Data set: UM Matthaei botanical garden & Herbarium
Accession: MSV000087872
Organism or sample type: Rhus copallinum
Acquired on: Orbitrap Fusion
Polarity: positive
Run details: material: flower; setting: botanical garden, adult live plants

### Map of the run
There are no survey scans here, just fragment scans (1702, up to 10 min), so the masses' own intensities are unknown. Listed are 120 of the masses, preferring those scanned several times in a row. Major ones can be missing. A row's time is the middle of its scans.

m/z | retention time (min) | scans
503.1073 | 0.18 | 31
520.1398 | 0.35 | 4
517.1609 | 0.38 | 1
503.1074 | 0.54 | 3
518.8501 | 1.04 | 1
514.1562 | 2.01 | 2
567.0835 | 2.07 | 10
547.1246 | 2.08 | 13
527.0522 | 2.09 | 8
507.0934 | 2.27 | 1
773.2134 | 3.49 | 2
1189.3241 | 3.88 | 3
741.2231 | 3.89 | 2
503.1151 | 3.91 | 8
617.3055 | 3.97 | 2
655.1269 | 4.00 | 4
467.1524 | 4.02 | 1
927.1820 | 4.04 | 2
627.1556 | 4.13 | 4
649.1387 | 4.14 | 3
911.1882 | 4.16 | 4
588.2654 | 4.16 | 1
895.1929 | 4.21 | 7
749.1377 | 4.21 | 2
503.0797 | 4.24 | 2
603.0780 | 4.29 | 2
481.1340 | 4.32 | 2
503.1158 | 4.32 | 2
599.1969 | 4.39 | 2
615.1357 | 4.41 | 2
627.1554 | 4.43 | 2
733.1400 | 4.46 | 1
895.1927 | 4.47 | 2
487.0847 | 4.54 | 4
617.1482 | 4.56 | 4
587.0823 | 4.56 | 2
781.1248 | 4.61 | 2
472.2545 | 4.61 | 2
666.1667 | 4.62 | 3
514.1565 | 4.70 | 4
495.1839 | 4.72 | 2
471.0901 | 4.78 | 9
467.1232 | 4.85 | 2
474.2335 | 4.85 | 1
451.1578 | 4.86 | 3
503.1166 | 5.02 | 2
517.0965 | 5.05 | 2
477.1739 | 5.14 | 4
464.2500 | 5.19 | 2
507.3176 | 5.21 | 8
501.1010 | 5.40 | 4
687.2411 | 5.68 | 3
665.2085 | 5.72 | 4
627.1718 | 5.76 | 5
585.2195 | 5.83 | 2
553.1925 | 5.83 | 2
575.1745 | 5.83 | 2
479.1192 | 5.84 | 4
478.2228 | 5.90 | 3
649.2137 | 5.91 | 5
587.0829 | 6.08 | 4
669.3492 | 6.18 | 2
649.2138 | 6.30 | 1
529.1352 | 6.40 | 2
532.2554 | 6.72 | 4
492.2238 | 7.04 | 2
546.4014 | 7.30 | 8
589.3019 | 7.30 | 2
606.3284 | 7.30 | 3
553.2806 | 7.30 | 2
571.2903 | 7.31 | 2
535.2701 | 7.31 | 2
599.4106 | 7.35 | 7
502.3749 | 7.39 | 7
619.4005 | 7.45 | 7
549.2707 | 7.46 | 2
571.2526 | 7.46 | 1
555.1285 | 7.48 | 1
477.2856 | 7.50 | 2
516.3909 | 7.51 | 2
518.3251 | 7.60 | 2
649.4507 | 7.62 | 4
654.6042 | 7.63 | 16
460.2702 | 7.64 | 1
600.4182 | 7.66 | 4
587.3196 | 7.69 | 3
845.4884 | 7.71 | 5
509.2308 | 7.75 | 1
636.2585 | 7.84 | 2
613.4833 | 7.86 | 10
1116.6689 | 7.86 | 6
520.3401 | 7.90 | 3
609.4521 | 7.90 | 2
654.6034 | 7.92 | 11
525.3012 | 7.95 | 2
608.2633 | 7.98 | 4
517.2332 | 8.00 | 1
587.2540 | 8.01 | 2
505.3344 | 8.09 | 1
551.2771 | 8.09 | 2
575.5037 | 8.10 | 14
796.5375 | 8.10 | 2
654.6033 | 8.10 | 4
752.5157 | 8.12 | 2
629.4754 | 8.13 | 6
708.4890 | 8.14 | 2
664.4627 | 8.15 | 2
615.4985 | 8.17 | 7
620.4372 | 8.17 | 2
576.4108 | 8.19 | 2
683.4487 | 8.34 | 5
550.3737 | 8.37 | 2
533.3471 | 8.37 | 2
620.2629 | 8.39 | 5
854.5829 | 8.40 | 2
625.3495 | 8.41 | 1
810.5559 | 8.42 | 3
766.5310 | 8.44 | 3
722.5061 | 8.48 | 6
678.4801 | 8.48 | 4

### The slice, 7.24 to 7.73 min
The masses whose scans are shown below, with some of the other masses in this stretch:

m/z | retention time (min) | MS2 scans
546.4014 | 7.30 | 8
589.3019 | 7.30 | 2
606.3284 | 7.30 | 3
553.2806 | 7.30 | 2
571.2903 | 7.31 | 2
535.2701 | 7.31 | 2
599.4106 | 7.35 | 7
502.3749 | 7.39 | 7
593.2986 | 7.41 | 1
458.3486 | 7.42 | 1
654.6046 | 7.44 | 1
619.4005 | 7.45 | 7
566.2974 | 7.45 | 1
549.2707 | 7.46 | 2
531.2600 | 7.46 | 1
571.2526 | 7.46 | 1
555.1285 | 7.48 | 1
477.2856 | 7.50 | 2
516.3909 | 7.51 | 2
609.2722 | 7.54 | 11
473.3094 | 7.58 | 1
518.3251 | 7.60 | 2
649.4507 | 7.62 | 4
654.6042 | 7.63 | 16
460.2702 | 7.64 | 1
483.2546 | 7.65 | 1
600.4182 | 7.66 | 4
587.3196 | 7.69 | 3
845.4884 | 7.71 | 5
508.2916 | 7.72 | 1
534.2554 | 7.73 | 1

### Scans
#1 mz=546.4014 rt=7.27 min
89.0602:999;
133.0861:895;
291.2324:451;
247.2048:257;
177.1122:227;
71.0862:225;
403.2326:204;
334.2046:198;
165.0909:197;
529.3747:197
[M+NH4]+ of C29H52O8; a weak lead is CCCCCCCCCc1ccc(OCCOCCOCCOCCOCCOCCOCCO)cc1 or something close to it.
Structure candidates for C29H52O8 [M+NH4]+, most likely first:
CCCCCCCCCc1ccc(OCCOCCOCCOCCOCCOCCOCCO)cc1 (0.21)
CCCCCCC(C)(C)c1ccc(OCCOCCOCCOCCOCCOCCOCCO)cc1 (0.18)
something else (0.61)
Peak assignments:
529.3747 = C29H53O8+ (NH3 lost)
403.2326 = C20H35O8+ (C9H21N lost)
291.2324 = C19H31O2+
247.2048 = C17H27O+
165.0909 = C10H13O2+
71.0862 = C5H11+

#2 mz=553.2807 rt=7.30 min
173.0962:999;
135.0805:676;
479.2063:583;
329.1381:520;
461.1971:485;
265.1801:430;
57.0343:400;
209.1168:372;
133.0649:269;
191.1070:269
Ranked ion formulas (unconfirmed): C32H41O8+ 0.88. If C32H41O8+: assigned product ions: 479.2063 C28H31O7+, 329.1381 C19H21O5+, 265.1801 C16H25O3+, 209.1168 C12H17O3+, 191.1070 C12H15O2+, 173.0962 C12H13O+, 135.0805 C9H11O+, 133.0649 C9H9O+, 57.0343 C3H5O+.

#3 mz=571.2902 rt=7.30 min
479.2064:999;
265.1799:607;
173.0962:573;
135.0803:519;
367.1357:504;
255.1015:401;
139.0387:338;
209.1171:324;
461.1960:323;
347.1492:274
No annotation.

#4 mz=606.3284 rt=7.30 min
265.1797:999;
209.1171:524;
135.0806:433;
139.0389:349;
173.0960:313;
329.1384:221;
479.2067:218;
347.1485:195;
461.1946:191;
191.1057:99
By mass alone: 135.0806 C9H11O+.

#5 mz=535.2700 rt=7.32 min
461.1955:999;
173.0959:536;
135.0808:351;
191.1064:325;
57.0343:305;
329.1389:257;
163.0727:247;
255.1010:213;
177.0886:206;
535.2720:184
Ion formula probably C32H39O7+.
Peak assignments:
535.2720 = C32H39O7+ (precursor)
461.1955 = C28H29O6+ (C4H10O lost)
329.1389 = C19H21O5+
255.1010 = C16H15O3+
191.1064 = C12H15O2+
173.0959 = C12H13O+
135.0808 = C9H11O+
57.0343 = C3H5O+

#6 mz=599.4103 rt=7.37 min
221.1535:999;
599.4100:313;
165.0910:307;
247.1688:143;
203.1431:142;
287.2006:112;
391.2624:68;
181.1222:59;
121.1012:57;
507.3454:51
Ion formula probably C40H55O4+. Likely class: Prenol lipids.
Peak assignments:
599.4100 = C40H55O4+ (precursor)
507.3454 = C33H47O4+ (C7H8 lost)
391.2624 = C27H35O2+
287.2006 = C19H27O2+
247.1688 = C16H23O2+
221.1535 = C14H21O2+
203.1431 = C14H19O+
181.1222 = C11H17O2+
165.0910 = C10H13O2+
121.1012 = C9H13+

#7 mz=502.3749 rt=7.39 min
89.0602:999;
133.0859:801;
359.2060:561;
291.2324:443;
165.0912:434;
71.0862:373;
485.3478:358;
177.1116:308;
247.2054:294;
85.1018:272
Likely formula C27H48O7 ([M+NH4]+, ion C27H52NO7+).
Structure candidates for C27H48O7 [M+NH4]+, most likely first:
CCCCCCC(C)(C)c1ccc(OCCOCCOCCOCCOCCOCCO)cc1 (0.21)
CCCCCCCCCc1ccc(OCCOCCOCCOCCOCCOCCO)cc1 (0.14)
something else (0.65)
Peak assignments:
485.3478 = C27H49O7+ (NH3 lost)
359.2060 = C18H31O7+ (C9H21N lost)
247.2054 = C17H27O+
165.0912 = C10H13O2+
85.1018 = C6H13+
71.0862 = C5H11+

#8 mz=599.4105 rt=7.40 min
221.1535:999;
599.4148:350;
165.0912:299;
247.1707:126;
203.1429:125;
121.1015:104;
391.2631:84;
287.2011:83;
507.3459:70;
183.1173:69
Ion formula probably C40H55O4+.
Peak assignments:
599.4148 = C40H55O4+ (precursor)
507.3459 = C33H47O4+ (C7H8 lost)
391.2631 = C27H35O2+
287.2011 = C19H27O2+
247.1707 = C16H23O2+
221.1535 = C14H21O2+
203.1429 = C14H19O+
183.1173 = C14H15+
165.0912 = C10H13O2+
121.1015 = C9H13+

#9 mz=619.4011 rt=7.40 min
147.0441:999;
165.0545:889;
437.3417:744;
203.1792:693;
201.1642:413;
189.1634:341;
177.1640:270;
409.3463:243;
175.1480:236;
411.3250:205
[M+H]+ of C39H54O6; a weak lead is 3-O-cis-Coumaroylmaslinic acid, CC1(C)CCC2(C(=O)O)CCC3(C)C(=CCC4C5(C)CC(O)C(OC(=O)C=Cc6ccc(O)cc6)C(C)(C)C5CCC43C)C2C1 or something close to it.
Structure candidates for C39H54O6 [M+H]+, most likely first:
3-O-cis-Coumaroylmaslinic acid, CC1(C)CCC2(C(=O)O)CCC3(C)C(=CCC4C5(C)CC(O)C(OC(=O)C=Cc6ccc(O)cc6)C(C)(C)C5CCC43C)C2C1 (0.15)
CC1CCC2(C(=O)O)CCC3(C)C(=CCC4C5(C)CC(O)C(OC(=O)C=Cc6ccc(O)cc6)C(C)(C)C5CCC43C)C2C1C (0.09)
something else (0.76)
Peak assignments:
437.3417 = C30H45O2+ (C9H10O4 lost)
411.3250 = C28H43O2+
409.3463 = C29H45O+
203.1792 = C15H23+
201.1642 = C15H21+
189.1634 = C14H21+
177.1640 = C13H21+
175.1480 = C13H19+
165.0545 = C9H9O3+
147.0441 = C9H7O2+

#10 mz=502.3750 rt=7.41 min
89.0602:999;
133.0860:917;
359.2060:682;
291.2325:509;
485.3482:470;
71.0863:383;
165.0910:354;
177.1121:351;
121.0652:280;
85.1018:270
Likely formula C27H48O7 ([M+NH4]+, ion C27H52NO7+). Likely class: Benzene and substituted derivatives.
Structure candidates for C27H48O7 [M+NH4]+, most likely first:
CCCCCCC(C)(C)c1ccc(OCCOCCOCCOCCOCCOCCO)cc1 (0.21)
CCCCCCCCCc1ccc(OCCOCCOCCOCCOCCOCCO)cc1 (0.14)
something else (0.65)
Peak assignments:
485.3482 = C27H49O7+ (NH3 lost)
359.2060 = C18H31O7+ (C9H21N lost)
165.0910 = C10H13O2+
121.0652 = C8H9O+
85.1018 = C6H13+
71.0863 = C5H11+

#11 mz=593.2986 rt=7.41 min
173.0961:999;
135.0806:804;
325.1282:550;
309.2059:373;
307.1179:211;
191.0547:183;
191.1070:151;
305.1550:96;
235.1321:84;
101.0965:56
Ranked ion formulas (unconfirmed): C28H49O11S+ 0.57; C31H45O11+ 0.09. The first would be C28H48O11S as [M+H]+. If C28H49O11S+: fragment formulas: 325.1282 C16H21O7+, 309.2059 C18H29O4+, 307.1179 C16H19O6+, 305.1550 C21H21O2+, 235.1321 C14H19O3+, 191.1070 C12H15O2+, 191.0547 C7H11O6+, 173.0961 C12H13O+, 135.0806 C9H11O+, 101.0965 C6H13O+.

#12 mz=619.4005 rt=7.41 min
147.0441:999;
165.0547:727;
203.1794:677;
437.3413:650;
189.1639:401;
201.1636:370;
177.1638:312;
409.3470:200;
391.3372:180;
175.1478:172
[M+H]+ of C39H54O6; a weak lead is 3-O-cis-Coumaroylmaslinic acid, CC1(C)CCC2(C(=O)O)CCC3(C)C(=CCC4C5(C)CC(O)C(OC(=O)C=Cc6ccc(O)cc6)C(C)(C)C5CCC43C)C2C1 or something close to it. Likely class: Prenol lipids.
Structure candidates for C39H54O6 [M+H]+, most likely first:
3-O-cis-Coumaroylmaslinic acid, CC1(C)CCC2(C(=O)O)CCC3(C)C(=CCC4C5(C)CC(O)C(OC(=O)C=Cc6ccc(O)cc6)C(C)(C)C5CCC43C)C2C1 (0.15)
CC1CCC2(C(=O)O)CCC3(C)C(=CCC4C5(C)CC(O)C(OC(=O)C=Cc6ccc(O)cc6)C(C)(C)C5CCC43C)C2C1C (0.09)
something else (0.76)
Peak assignments:
437.3413 = C30H45O2+ (C9H10O4 lost)
409.3470 = C29H45O+
391.3372 = C29H43+
203.1794 = C15H23+
201.1636 = C15H21+
189.1639 = C14H21+
177.1638 = C13H21+
175.1478 = C13H19+
165.0547 = C9H9O3+
147.0441 = C9H7O2+

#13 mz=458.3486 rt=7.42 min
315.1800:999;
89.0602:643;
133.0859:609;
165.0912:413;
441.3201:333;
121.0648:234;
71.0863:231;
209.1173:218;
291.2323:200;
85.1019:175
Likely formula C25H44O6 ([M+NH4]+, ion C25H48NO6+).
Structure candidates for C25H44O6 [M+NH4]+, most likely first:
CCCCCCC(C)(C)c1ccc(OCCOCCOCCOCCOCCO)cc1 (0.28)
CCCCCCCCCc1ccc(OCCOCCOCCOCCOCCO)cc1 (0.14)
something else (0.58)
Peak assignments:
441.3201 = C25H45O6+ (NH3 lost)
315.1800 = C16H27O6+ (C9H21N lost)
209.1173 = C12H17O3+
165.0912 = C10H13O2+
121.0648 = C8H9O+
85.1019 = C6H13+
71.0863 = C5H11+

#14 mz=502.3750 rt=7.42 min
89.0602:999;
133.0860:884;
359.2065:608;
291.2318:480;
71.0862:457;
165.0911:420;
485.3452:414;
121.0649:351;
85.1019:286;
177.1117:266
Likely formula C27H48O7 ([M+NH4]+, ion C27H52NO7+).
Structure candidates for C27H48O7 [M+NH4]+, most likely first:
CCCCCCC(C)(C)c1ccc(OCCOCCOCCOCCOCCOCCO)cc1 (0.21)
CCCCCCCCCc1ccc(OCCOCCOCCOCCOCCOCCO)cc1 (0.14)
something else (0.65)
Peak assignments:
359.2065 = C18H31O7+ (C9H21N lost)
165.0911 = C10H13O2+
121.0649 = C8H9O+
85.1019 = C6H13+
71.0862 = C5H11+

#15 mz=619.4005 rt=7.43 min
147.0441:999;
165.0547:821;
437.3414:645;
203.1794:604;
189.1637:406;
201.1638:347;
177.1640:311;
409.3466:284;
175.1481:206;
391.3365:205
[M+H]+ of C39H54O6; a weak lead is 3-O-cis-Coumaroylmaslinic acid, CC1(C)CCC2(C(=O)O)CCC3(C)C(=CCC4C5(C)CC(O)C(OC(=O)C=Cc6ccc(O)cc6)C(C)(C)C5CCC43C)C2C1 or something close to it.
Structure candidates for C39H54O6 [M+H]+, most likely first:
3-O-cis-Coumaroylmaslinic acid, CC1(C)CCC2(C(=O)O)CCC3(C)C(=CCC4C5(C)CC(O)C(OC(=O)C=Cc6ccc(O)cc6)C(C)(C)C5CCC43C)C2C1 (0.15)
CC1CCC2(C(=O)O)CCC3(C)C(=CCC4C5(C)CC(O)C(OC(=O)C=Cc6ccc(O)cc6)C(C)(C)C5CCC43C)C2C1C (0.09)
something else (0.76)
Peak assignments:
437.3414 = C30H45O2+ (C9H10O4 lost)
409.3466 = C29H45O+
391.3365 = C29H43+
203.1794 = C15H23+
201.1638 = C15H21+
189.1637 = C14H21+
177.1640 = C13H21+
175.1481 = C13H19+
165.0547 = C9H9O3+
147.0441 = C9H7O2+

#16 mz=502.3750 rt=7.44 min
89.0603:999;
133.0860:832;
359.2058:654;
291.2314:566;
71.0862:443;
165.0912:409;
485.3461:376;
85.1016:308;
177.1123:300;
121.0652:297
Likely formula C27H48O7 ([M+NH4]+, ion C27H52NO7+).
Structure candidates for C27H48O7 [M+NH4]+, most likely first:
CCCCCCC(C)(C)c1ccc(OCCOCCOCCOCCOCCOCCO)cc1 (0.21)
CCCCCCCCCc1ccc(OCCOCCOCCOCCOCCOCCO)cc1 (0.14)
something else (0.65)
Peak assignments:
485.3461 = C27H49O7+ (NH3 lost)
359.2058 = C18H31O7+ (C9H21N lost)
165.0912 = C10H13O2+
121.0652 = C8H9O+
85.1016 = C6H13+
71.0862 = C5H11+

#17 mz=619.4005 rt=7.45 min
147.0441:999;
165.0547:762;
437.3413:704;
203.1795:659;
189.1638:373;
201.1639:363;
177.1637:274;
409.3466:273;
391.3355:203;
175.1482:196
[M+H]+ of C39H54O6; a weak lead is 3-O-cis-Coumaroylmaslinic acid, CC1(C)CCC2(C(=O)O)CCC3(C)C(=CCC4C5(C)CC(O)C(OC(=O)C=Cc6ccc(O)cc6)C(C)(C)C5CCC43C)C2C1 or something close to it.
Structure candidates for C39H54O6 [M+H]+, most likely first:
3-O-cis-Coumaroylmaslinic acid, CC1(C)CCC2(C(=O)O)CCC3(C)C(=CCC4C5(C)CC(O)C(OC(=O)C=Cc6ccc(O)cc6)C(C)(C)C5CCC43C)C2C1 (0.15)
CC1CCC2(C(=O)O)CCC3(C)C(=CCC4C5(C)CC(O)C(OC(=O)C=Cc6ccc(O)cc6)C(C)(C)C5CCC43C)C2C1C (0.09)
something else (0.76)
Peak assignments:
437.3413 = C30H45O2+ (C9H10O4 lost)
409.3466 = C29H45O+
391.3355 = C29H43+
203.1795 = C15H23+
201.1639 = C15H21+
189.1638 = C14H21+
177.1637 = C13H21+
175.1482 = C13H19+
165.0547 = C9H9O3+
147.0441 = C9H7O2+

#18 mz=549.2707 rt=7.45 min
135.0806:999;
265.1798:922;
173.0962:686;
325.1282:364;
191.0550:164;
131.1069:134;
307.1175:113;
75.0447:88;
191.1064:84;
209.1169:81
Ion formula probably C29H41O10+.
Peak assignments:
325.1282 = C16H21O7+
307.1175 = C16H19O6+
265.1798 = C16H25O3+
209.1169 = C12H17O3+
191.1064 = C12H15O2+
191.0550 = C7H11O6+
173.0962 = C12H13O+
135.0806 = C9H11O+
131.1069 = C7H15O2+
75.0447 = C3H7O2+

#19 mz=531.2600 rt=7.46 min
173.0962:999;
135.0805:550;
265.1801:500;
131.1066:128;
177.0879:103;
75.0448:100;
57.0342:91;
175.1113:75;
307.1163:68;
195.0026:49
By mass alone: 135.0805 C9H11O+, 75.0448 C3H7O2+, 57.0342 C3H5O+.

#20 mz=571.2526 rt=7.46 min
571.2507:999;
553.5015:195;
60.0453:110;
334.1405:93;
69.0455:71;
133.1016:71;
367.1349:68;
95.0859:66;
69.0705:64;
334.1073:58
The ion is C29H40NaO10+. Another ion of the same compound would help confirm this.

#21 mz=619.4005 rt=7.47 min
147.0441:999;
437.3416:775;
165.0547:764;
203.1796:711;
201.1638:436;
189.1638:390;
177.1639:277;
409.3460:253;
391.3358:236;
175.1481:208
[M+H]+ of C39H54O6; a weak lead is 3-O-cis-Coumaroylmaslinic acid, CC1(C)CCC2(C(=O)O)CCC3(C)C(=CCC4C5(C)CC(O)C(OC(=O)C=Cc6ccc(O)cc6)C(C)(C)C5CCC43C)C2C1 or something close to it.
Structure candidates for C39H54O6 [M+H]+, most likely first:
3-O-cis-Coumaroylmaslinic acid, CC1(C)CCC2(C(=O)O)CCC3(C)C(=CCC4C5(C)CC(O)C(OC(=O)C=Cc6ccc(O)cc6)C(C)(C)C5CCC43C)C2C1 (0.15)
CC1CCC2(C(=O)O)CCC3(C)C(=CCC4C5(C)CC(O)C(OC(=O)C=Cc6ccc(O)cc6)C(C)(C)C5CCC43C)C2C1C (0.09)
something else (0.76)
Peak assignments:
437.3416 = C30H45O2+ (C9H10O4 lost)
409.3460 = C29H45O+
391.3358 = C29H43+
203.1796 = C15H23+
201.1638 = C15H21+
189.1638 = C14H21+
177.1639 = C13H21+
175.1481 = C13H19+
165.0547 = C9H9O3+
147.0441 = C9H7O2+

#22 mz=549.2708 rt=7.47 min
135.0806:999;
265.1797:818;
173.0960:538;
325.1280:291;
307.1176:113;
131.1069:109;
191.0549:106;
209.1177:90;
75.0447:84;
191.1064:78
Ion formula probably C29H41O10+.
Peak assignments:
325.1280 = C16H21O7+
307.1176 = C16H19O6+
265.1797 = C16H25O3+
209.1177 = C12H17O3+
191.1064 = C12H15O2+
191.0549 = C7H11O6+
173.0960 = C12H13O+
135.0806 = C9H11O+
131.1069 = C7H15O2+
75.0447 = C3H7O2+

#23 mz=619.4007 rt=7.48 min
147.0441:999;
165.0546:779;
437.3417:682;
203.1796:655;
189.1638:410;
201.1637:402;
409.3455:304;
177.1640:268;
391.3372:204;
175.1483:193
[M+H]+ of C39H54O6; a weak lead is 3-O-cis-Coumaroylmaslinic acid, CC1(C)CCC2(C(=O)O)CCC3(C)C(=CCC4C5(C)CC(O)C(OC(=O)C=Cc6ccc(O)cc6)C(C)(C)C5CCC43C)C2C1 or something close to it. Likely class: Prenol lipids.
Structure candidates for C39H54O6 [M+H]+, most likely first:
3-O-cis-Coumaroylmaslinic acid, CC1(C)CCC2(C(=O)O)CCC3(C)C(=CCC4C5(C)CC(O)C(OC(=O)C=Cc6ccc(O)cc6)C(C)(C)C5CCC43C)C2C1 (0.15)
CC1CCC2(C(=O)O)CCC3(C)C(=CCC4C5(C)CC(O)C(OC(=O)C=Cc6ccc(O)cc6)C(C)(C)C5CCC43C)C2C1C (0.09)
something else (0.76)
Peak assignments:
437.3417 = C30H45O2+ (C9H10O4 lost)
409.3455 = C29H45O+
391.3372 = C29H43+
203.1796 = C15H23+
201.1637 = C15H21+
189.1638 = C14H21+
177.1640 = C13H21+
175.1483 = C13H19+
165.0546 = C9H9O3+
147.0441 = C9H7O2+

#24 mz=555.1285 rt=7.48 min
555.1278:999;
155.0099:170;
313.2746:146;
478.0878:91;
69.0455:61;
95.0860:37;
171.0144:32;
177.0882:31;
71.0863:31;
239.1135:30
By mass alone: 95.0860 C7H11+, 71.0863 C5H11+, 69.0455 C3H5N2+.

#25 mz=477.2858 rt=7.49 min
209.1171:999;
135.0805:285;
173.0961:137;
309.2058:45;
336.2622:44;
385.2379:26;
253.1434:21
Likely CCCCOCCOCC(O)COc1ccc(C(C)(C)c2ccc(OCC(O)CO)cc2)cc1 (C27H40O7, [M+H]+). Likely class: Benzene and substituted derivatives.
Structure candidates for C27H40O7 [M+H]+, most likely first:
CCCCOCCOCC(O)COc1ccc(C(C)(C)c2ccc(OCC(O)CO)cc2)cc1 (0.73)
something else (0.27)
Peak assignments:
309.2058 = C18H29O4+ (C9H12O3 lost)
209.1171 = C12H17O3+
173.0961 = C12H13O+
135.0805 = C9H11O+

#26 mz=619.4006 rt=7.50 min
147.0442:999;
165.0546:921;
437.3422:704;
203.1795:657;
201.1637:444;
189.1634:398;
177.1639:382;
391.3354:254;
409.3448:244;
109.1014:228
[M+H]+ of C39H54O6; a weak lead is 3-O-cis-Coumaroylmaslinic acid, CC1(C)CCC2(C(=O)O)CCC3(C)C(=CCC4C5(C)CC(O)C(OC(=O)C=Cc6ccc(O)cc6)C(C)(C)C5CCC43C)C2C1 or something close to it.
Structure candidates for C39H54O6 [M+H]+, most likely first:
3-O-cis-Coumaroylmaslinic acid, CC1(C)CCC2(C(=O)O)CCC3(C)C(=CCC4C5(C)CC(O)C(OC(=O)C=Cc6ccc(O)cc6)C(C)(C)C5CCC43C)C2C1 (0.15)
CC1CCC2(C(=O)O)CCC3(C)C(=CCC4C5(C)CC(O)C(OC(=O)C=Cc6ccc(O)cc6)C(C)(C)C5CCC43C)C2C1C (0.09)
something else (0.76)
Peak assignments:
437.3422 = C30H45O2+ (C9H10O4 lost)
409.3448 = C29H45O+
391.3354 = C29H43+
203.1795 = C15H23+
201.1637 = C15H21+
189.1634 = C14H21+
177.1639 = C13H21+
165.0546 = C9H9O3+
147.0442 = C9H7O2+
109.1014 = C8H13+

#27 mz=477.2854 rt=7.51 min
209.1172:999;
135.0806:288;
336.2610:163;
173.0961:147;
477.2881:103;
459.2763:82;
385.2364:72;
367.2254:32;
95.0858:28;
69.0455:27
Likely formula C27H40O7 ([M+H]+, ion C27H41O7+).
Structure candidates for C27H40O7 [M+H]+, most likely first:
CCCCOCCOCC(O)COc1ccc(C(C)(C)c2ccc(OCC(O)CO)cc2)cc1 (0.19)
something else (0.81)
Peak assignments:
477.2881 = C27H41O7+ (precursor)
459.2763 = C27H39O6+ (H2O lost)
385.2364 = C24H33O4+ (C3H8O3 lost)
209.1172 = C12H17O3+
173.0961 = C12H13O+
135.0806 = C9H11O+

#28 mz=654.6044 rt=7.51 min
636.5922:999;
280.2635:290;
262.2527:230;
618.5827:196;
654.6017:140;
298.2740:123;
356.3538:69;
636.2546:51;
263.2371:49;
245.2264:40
Tentatively the lipid Cer 40:1;O4 (C40H79NO5, [M+H]+).
Peak assignments:
654.6017 = C40H80NO5+ (precursor)
636.5922 = C40H78NO4+ (H2O lost)
618.5827 = C40H76NO3+ (2 H2O lost)
356.3538 = C22H46NO2+
298.2740 = C18H36NO2+
280.2635 = C18H34NO+
263.2371 = C18H31O+
262.2527 = C18H32N+
245.2264 = C18H29+

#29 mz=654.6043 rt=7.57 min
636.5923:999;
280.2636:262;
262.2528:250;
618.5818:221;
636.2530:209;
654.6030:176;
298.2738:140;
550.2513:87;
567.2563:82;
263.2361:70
Tentatively the lipid Cer 40:1;O4 (C40H79NO5, [M+H]+).
Peak assignments:
654.6030 = C40H80NO5+ (precursor)
636.5923 = C40H78NO4+ (H2O lost)
618.5818 = C40H76NO3+ (2 H2O lost)
298.2738 = C18H36NO2+
280.2636 = C18H34NO+
263.2361 = C18H31O+
262.2528 = C18H32N+

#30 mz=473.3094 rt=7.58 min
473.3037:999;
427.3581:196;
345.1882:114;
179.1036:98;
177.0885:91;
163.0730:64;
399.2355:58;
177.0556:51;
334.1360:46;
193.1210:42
No confident match or formula.

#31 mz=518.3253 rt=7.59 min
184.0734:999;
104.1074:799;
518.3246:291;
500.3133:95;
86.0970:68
Fragments are those of a lysophosphatidylcholine. Mass fits LPC 18:3, C26H48NO7P, as [M+H]+.
Peak assignments:
518.3246 = C26H49NO7P+ (precursor)
500.3133 = C26H47NO6P+ (H2O lost)
184.0734 = C5H15NO4P+
104.1074 = C5H14NO+
86.0970 = C5H12N+

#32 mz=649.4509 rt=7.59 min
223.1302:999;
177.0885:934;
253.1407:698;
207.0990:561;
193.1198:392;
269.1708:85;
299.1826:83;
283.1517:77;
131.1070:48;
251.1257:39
Ion formula probably C32H66NaO11+. Another ion of the same compound would help confirm this.
Peak assignments:
299.1826 = C14H28NaO5+
131.1070 = C7H15O2+

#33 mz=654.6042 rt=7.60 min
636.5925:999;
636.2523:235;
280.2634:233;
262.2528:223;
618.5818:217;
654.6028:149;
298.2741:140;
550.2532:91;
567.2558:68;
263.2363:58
Tentatively the lipid Cer 40:1;O4 (C40H79NO5, [M+H]+).
Peak assignments:
654.6028 = C40H80NO5+ (precursor)
636.5925 = C40H78NO4+ (H2O lost)
618.5818 = C40H76NO3+ (2 H2O lost)
298.2741 = C18H36NO2+
280.2634 = C18H34NO+
263.2363 = C18H31O+
262.2528 = C18H32N+

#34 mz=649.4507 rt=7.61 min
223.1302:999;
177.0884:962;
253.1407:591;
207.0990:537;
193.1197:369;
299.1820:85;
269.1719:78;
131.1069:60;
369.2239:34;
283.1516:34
Ion formula probably C32H66NaO11+. Another ion of the same compound would help confirm this.
Peak assignments:
299.1820 = C14H28NaO5+
269.1719 = C13H26NaO4+
131.1069 = C7H15O2+

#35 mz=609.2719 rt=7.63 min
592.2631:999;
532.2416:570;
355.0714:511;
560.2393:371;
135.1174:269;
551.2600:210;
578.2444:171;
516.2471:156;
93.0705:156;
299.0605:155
Ion formula probably C35H37N4O6+.

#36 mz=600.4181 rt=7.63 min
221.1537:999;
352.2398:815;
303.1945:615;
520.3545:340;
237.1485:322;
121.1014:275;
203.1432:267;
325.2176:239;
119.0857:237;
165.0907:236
Ranked ion formulas (unconfirmed): C36H59NO4P+ 0.20. By mass alone: 121.1014 C9H13+, 119.0857 C9H11+.

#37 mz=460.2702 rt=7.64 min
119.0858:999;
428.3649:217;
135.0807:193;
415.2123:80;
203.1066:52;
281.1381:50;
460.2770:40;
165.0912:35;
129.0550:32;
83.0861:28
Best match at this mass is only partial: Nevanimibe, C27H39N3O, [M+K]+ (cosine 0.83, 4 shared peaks). Ranked ion formulas (unconfirmed): C26H38NO6+ 0.59. If C26H38NO6+: assigned ions: 415.2123 C24H31O6+, 281.1381 C15H21O5+, 203.1066 C13H15O2+, 135.0807 C9H11O+, 119.0858 C9H11+.

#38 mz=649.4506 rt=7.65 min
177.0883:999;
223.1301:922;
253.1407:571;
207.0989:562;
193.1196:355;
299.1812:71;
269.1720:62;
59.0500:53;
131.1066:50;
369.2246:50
Likely formula C32H66O11 ([M+Na]+, ion C32H66NaO11+). Another ion of the same compound would help confirm this.
Peak assignments:
269.1720 = C13H26NaO4+
131.1066 = C7H15O2+
59.0500 = C3H7O+

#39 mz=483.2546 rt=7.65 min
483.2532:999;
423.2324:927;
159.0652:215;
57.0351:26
Ranked ion formulas (unconfirmed): C20H39N2O11+ 0.42; C32H35O4+ 0.18. Precursor loses C2H4O2 to 423.2324.

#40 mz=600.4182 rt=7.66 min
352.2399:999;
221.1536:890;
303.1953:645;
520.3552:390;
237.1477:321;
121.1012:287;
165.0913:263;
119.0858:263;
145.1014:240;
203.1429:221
Ranked ion formulas (unconfirmed): C36H59NO4P+ 0.19. By mass alone: 145.1014 C11H13+, 121.1012 C9H13+, 119.0858 C9H11+.

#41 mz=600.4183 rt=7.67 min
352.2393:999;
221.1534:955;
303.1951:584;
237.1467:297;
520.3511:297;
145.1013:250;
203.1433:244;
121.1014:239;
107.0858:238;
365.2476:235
By mass alone: 145.1013 C11H13+, 121.1014 C9H13+, 107.0858 C8H11+.

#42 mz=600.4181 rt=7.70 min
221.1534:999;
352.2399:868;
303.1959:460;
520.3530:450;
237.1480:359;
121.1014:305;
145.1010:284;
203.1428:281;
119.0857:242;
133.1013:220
Ranked ion formulas (unconfirmed): C36H59NO4P+ 0.18. By mass alone: 145.1010 C11H13+, 133.1013 C10H13+, 121.1014 C9H13+, 119.0857 C9H11+.

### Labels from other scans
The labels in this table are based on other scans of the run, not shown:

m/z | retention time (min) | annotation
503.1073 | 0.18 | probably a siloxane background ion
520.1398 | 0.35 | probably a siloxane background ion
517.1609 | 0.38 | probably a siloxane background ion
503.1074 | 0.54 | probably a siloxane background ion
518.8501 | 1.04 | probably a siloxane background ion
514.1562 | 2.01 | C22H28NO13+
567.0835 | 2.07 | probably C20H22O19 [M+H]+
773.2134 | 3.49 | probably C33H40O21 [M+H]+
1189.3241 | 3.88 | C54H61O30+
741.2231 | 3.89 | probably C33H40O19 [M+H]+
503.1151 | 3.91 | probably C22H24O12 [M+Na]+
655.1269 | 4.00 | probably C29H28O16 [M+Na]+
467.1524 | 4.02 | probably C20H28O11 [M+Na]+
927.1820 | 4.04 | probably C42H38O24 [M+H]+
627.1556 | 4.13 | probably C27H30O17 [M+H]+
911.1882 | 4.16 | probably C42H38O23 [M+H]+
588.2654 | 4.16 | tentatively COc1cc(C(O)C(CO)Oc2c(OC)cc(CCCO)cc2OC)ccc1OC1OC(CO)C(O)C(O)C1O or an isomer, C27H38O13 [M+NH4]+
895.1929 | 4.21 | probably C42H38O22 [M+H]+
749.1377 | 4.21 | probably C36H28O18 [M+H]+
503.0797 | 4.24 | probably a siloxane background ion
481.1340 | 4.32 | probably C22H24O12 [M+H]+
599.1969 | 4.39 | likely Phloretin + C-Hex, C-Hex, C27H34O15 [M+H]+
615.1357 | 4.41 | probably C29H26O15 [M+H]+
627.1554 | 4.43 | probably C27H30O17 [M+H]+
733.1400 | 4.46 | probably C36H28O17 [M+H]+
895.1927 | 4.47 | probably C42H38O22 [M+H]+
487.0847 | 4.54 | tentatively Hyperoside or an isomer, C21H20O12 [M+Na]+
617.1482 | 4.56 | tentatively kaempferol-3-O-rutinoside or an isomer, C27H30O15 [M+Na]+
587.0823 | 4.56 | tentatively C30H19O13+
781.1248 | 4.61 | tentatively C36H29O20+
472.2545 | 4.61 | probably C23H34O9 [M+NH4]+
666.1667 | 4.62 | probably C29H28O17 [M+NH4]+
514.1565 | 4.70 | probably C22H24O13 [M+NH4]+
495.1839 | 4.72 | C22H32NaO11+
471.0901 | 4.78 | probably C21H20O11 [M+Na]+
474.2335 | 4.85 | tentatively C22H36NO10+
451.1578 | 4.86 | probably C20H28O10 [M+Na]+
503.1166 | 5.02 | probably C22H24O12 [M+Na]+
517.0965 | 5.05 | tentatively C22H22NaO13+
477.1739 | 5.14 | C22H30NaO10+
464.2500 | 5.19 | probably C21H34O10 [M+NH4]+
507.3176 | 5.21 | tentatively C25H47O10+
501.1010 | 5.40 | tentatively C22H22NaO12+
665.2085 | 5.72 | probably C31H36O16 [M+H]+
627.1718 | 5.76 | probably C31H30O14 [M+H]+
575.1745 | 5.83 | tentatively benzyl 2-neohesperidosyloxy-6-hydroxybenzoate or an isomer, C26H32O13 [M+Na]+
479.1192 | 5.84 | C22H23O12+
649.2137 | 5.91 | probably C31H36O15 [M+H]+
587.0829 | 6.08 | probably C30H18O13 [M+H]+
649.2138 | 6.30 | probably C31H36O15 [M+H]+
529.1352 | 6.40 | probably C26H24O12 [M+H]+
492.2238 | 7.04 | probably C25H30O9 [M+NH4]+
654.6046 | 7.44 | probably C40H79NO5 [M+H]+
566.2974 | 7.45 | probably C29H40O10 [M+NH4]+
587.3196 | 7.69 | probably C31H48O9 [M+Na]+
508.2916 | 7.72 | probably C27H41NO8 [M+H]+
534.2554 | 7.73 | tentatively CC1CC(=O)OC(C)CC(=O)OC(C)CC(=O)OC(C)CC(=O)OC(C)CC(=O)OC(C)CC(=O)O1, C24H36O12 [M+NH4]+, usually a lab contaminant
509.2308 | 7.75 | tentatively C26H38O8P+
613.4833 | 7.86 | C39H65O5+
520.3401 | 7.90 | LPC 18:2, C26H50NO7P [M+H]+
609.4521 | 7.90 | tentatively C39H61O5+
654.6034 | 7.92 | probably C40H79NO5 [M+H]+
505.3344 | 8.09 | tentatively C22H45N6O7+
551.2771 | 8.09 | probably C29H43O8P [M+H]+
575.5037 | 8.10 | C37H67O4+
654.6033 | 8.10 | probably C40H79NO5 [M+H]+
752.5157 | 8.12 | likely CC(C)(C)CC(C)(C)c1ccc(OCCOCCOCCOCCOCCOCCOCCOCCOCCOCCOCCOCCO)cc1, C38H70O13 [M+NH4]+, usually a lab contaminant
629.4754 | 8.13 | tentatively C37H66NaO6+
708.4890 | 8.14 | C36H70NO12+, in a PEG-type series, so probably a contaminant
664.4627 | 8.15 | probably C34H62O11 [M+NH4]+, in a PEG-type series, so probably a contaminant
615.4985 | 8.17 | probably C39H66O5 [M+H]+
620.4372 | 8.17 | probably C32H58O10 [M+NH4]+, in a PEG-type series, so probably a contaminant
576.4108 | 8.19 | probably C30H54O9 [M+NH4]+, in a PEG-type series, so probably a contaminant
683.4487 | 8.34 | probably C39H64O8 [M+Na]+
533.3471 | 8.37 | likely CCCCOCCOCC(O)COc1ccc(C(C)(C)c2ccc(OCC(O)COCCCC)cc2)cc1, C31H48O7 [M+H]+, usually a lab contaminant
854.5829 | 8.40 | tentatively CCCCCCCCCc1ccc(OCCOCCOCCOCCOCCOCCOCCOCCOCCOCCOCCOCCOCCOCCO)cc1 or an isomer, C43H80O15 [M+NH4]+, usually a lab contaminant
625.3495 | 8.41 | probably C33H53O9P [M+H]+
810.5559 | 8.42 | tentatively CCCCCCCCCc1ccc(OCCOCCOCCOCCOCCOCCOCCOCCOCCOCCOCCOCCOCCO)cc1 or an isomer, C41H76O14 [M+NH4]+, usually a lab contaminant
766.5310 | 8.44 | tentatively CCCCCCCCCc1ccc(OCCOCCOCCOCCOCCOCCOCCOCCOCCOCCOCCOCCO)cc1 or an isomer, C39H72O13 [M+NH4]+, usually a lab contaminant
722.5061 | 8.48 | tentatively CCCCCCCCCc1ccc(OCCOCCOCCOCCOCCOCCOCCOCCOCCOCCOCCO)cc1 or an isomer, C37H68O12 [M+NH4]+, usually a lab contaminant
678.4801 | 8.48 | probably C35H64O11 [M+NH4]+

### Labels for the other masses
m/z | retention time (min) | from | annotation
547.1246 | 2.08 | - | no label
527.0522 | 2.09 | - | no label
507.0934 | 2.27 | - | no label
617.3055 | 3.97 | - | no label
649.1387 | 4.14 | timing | probably [M+Na]+ of the molecule that gives 627.1556 (C27H30O17)
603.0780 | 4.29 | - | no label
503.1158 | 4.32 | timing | probably [M+Na]+ of the molecule that gives 481.1340 (C22H24O12)
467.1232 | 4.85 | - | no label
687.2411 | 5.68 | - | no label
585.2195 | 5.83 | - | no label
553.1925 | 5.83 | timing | probably [M+H]+ of the molecule that gives 575.1745 (C26H32O13)
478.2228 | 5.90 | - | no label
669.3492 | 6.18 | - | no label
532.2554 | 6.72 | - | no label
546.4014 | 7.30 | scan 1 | tentatively CCCCCCCCCc1ccc(OCCOCCOCCOCCOCCOCCOCCO)cc1 or an isomer, C29H52O8 [M+NH4]+, usually a lab contaminant
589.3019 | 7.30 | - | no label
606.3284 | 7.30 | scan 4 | no label
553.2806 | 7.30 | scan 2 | no label
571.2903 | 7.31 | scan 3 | no label
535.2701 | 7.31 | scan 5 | tentatively C32H39O7+
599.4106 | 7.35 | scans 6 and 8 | tentatively C40H55O4+
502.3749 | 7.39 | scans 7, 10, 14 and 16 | probably C27H48O7 [M+NH4]+
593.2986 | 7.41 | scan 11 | no label
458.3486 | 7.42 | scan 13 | probably C25H44O6 [M+NH4]+
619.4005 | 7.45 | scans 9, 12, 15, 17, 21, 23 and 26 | tentatively 3-O-cis-Coumaroylmaslinic acid or an isomer, C39H54O6 [M+H]+
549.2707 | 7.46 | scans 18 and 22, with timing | probably [M+H]+ of the molecule that gives 566.2974 (C29H40O10)
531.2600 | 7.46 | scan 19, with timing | probably [M+H-H2O]+ of the molecule that gives 566.2974 (C29H40O10)
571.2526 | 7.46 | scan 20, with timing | probably [M+Na]+ of the molecule that gives 566.2974 (C29H40O10)
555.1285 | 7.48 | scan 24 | no label
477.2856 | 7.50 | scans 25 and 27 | likely CCCCOCCOCC(O)COc1ccc(C(C)(C)c2ccc(OCC(O)CO)cc2)cc1, C27H40O7 [M+H]+, usually a lab contaminant
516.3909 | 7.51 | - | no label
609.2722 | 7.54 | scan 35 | tentatively C35H37N4O6+
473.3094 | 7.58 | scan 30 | no label
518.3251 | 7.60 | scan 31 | LPC 18:3, C26H48NO7P [M+H]+
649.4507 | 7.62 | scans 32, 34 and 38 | probably C32H66O11 [M+Na]+
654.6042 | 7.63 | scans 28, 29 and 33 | tentatively Cer 40:1;O4, C40H79NO5 [M+H]+
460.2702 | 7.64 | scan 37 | no label
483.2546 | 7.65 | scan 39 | no label
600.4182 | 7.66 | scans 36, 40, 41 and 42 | no label
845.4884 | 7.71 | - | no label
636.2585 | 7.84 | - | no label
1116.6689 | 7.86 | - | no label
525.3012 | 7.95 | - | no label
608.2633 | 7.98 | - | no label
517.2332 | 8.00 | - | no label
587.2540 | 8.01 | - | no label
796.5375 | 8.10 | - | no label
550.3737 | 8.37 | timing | probably [M+NH4]+ of the molecule that gives 533.3471 (C31H48O7), usually a lab contaminant
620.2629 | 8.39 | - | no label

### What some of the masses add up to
- At 4.13 min, 2 masses probably come from one molecule, C27H30O17: 627.1556 [M+H]+ and 649.1387 [M+Na]+.
- At 4.32 min, 2 masses probably come from one molecule, C22H24O12: 481.1340 [M+H]+ and 503.1158 [M+Na]+.
- At 5.83 min, 2 masses probably come from one molecule, tentatively benzyl 2-neohesperidosyloxy-6-hydroxybenzoate or an isomer (C26H32O13): 575.1745 [M+Na]+ and 553.1925 [M+H]+.
- At 7.45 min, 4 masses probably come from one molecule, C29H40O10: 566.2974 [M+NH4]+, 549.2707 [M+H]+, 571.2526 [M+Na]+ and 531.2600 [M+H-H2O]+.
- At 8.37 min, 2 masses probably come from one molecule, likely CCCCOCCOCC(O)COc1ccc(C(C)(C)c2ccc(OCC(O)COCCCC)cc2)cc1 (C31H48O7), usually a lab contaminant: 533.3471 [M+H]+ and 550.3737 [M+NH4]+.